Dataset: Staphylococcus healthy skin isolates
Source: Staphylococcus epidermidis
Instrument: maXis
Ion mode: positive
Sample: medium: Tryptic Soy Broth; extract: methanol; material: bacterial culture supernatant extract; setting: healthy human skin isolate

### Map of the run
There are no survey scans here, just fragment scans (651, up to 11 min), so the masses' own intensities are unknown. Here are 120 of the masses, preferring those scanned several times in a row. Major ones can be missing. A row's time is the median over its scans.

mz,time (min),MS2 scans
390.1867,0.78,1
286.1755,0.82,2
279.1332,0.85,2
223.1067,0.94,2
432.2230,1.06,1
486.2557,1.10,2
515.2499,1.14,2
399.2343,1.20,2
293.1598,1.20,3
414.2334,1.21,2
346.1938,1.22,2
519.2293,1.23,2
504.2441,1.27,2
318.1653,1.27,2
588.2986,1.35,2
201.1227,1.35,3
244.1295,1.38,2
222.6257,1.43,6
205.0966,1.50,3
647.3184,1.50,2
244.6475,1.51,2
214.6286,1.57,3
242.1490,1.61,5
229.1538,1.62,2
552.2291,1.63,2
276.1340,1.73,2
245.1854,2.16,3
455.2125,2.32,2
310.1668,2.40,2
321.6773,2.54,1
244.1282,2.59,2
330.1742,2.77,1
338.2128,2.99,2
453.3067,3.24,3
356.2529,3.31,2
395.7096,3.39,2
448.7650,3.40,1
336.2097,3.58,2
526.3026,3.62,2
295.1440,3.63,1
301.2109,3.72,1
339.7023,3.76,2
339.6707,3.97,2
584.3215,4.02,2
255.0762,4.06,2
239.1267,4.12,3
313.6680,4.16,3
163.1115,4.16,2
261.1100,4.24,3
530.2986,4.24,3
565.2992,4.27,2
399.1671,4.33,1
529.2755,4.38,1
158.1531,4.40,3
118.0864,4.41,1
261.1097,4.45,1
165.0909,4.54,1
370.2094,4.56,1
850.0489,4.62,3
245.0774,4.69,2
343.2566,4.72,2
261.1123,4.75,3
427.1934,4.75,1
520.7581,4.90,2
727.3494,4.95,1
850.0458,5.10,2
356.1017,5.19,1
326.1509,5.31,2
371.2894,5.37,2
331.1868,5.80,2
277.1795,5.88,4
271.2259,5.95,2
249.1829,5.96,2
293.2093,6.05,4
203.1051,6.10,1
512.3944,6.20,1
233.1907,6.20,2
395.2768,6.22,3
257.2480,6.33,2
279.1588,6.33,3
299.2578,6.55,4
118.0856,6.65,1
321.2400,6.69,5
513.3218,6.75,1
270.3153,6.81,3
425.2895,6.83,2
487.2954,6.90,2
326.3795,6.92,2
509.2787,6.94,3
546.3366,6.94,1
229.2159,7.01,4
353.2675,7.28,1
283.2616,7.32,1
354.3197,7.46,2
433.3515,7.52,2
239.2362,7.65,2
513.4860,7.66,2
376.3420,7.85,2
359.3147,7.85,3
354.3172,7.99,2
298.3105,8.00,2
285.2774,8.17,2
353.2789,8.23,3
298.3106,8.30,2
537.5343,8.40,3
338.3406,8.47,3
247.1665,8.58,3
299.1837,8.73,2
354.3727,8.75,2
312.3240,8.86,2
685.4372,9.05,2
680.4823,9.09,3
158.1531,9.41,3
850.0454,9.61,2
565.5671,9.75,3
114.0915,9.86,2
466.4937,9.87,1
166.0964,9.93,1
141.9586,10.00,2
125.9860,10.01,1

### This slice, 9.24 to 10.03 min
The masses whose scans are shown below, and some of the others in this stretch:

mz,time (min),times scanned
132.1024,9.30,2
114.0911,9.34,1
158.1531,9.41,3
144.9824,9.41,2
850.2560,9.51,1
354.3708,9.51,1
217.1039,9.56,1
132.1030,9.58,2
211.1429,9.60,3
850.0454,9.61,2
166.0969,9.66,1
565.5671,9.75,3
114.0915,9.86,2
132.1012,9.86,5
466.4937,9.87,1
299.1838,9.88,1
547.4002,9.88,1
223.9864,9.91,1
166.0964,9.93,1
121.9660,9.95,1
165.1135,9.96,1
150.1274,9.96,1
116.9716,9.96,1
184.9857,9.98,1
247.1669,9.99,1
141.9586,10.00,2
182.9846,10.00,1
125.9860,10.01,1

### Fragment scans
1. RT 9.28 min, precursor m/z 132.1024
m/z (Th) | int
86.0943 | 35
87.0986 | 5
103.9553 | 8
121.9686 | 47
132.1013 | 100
Composition C6H14NO2+; not identified further. A better scan would help confirm this.

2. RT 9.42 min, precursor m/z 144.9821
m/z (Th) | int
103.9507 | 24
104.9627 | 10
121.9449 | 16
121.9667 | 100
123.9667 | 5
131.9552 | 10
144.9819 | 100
Tentative composition C5H2N2NaS+. A better scan would help confirm this. Some main peaks are unassigned, so the spectrum may be mixed.

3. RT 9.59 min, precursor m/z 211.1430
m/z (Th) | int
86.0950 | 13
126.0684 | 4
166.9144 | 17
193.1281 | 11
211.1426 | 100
Tentative composition C11H19N2O2+. A better scan would help confirm this.

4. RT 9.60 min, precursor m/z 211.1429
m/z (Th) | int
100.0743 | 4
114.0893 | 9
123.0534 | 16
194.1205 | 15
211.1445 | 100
Likely formula C11H18N2O2 ([M+H]+, ion C11H19N2O2+). Confidence 0.74.
Annotated peaks:
100.0743 C5H10NO+
114.0893 C6H12NO+ (loss of C5H7NO)
123.0534 C6H7N2O+ (loss of C5H12O)
211.1445 precursor

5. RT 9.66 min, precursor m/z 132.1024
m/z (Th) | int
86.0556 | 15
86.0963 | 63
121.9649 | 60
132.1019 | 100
Likely formula C6H13NO2 ([M+H]+, ion C6H14NO2+).

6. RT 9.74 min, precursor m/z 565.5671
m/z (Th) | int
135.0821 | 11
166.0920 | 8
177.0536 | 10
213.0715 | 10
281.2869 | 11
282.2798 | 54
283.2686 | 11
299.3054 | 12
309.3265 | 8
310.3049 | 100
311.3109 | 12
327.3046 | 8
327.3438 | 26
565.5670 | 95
Composition C36H73N2O2+; not identified further. A better scan would help confirm this.

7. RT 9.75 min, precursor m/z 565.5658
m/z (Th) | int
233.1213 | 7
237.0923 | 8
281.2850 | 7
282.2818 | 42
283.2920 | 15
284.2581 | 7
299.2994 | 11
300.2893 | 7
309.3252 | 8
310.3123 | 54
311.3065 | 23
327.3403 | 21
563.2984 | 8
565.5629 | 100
Tentative composition C36H73N2O2+. Confidence 0.58.
Annotated peaks:
281.2850 C19H37O+
282.2818 C18H36NO+
284.2581 C17H34NO2+
300.2893 C18H38NO2+
309.3252 C20H41N2+
310.3123 C20H40NO+
311.3065 C19H39N2O+
327.3403 C20H43N2O+
565.5629 precursor
Ranked candidates for C36H72N2O2 [M+H]+:
31% N-[2-(hexadecanoylamino)ethyl]octadecanamide, CCCCCCCCCCCCCCCCCC(=O)NCCNC(=O)CCCCCCCCCCCCCCC
13% N-[4-(hexadecanoylamino)butyl]hexadecanamide, CCCCCCCCCCCCCCCC(=O)NCCCCNC(=O)CCCCCCCCCCCCCCC
56% none of these

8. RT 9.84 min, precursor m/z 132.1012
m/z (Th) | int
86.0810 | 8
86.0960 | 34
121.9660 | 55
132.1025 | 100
Likely formula C6H13NO2 ([M+H]+, ion C6H14NO2+).

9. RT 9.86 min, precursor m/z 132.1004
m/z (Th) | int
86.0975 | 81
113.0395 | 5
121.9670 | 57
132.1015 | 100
Tentative composition C6H14NO2+. Confidence 0.62.
Annotated peaks:
86.0975 C5H12N+ (loss of CH2O2)
132.1015 precursor

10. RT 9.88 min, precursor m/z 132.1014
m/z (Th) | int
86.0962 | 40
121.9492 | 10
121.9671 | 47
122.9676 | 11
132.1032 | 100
Likely formula C6H13NO2 ([M+H]+, ion C6H14NO2+).

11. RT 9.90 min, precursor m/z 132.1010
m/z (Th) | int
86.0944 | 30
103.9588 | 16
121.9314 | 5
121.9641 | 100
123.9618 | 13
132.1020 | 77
Composition C6H14NO2+; not identified further. A better scan would help confirm this. Some main peaks are unassigned, so the spectrum may be mixed.

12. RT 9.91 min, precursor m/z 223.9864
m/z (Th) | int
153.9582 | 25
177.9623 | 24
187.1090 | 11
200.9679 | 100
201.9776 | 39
Reads as inorganic or metal-containing ion. A better scan would help confirm this. Confidence 0.78.

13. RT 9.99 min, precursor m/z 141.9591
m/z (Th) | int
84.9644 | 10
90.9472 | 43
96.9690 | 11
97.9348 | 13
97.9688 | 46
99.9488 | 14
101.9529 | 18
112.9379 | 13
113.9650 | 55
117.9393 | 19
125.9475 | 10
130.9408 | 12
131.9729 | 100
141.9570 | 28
Reads as inorganic or metal-containing ion. A better scan would help confirm this. Confidence 0.78.

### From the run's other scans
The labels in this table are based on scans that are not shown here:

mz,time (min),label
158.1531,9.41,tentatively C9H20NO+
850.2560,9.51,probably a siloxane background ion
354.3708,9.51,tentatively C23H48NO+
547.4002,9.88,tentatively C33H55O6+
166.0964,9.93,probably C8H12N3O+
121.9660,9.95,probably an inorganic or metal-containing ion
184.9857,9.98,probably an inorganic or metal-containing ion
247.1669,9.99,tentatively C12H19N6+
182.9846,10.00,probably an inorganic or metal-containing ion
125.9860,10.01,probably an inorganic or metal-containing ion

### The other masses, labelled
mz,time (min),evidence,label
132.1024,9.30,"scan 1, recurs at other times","probably C6H14NO2+ (perhaps background, or a peak's tail)"
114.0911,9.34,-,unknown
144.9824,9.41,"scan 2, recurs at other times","tentatively C5H2N2NaS+ (the spectrum may be mixed) (perhaps background, or a peak's tail)"
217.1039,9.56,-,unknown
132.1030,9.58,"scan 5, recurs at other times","probably C6H13NO2 [M+H]+ (perhaps background, or a peak's tail)"
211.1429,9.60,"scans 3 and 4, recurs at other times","probably C11H18N2O2 [M+H]+ (perhaps background, or a peak's tail)"
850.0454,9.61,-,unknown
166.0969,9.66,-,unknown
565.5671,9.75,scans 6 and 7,probably C36H73N2O2+
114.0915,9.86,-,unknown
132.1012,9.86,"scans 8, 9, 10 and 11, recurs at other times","probably C6H13NO2 [M+H]+ (perhaps background, or a peak's tail)"
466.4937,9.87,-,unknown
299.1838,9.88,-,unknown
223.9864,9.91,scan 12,probably an inorganic or metal-containing ion
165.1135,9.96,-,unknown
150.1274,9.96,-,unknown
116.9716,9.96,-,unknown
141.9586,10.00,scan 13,probably an inorganic or metal-containing ion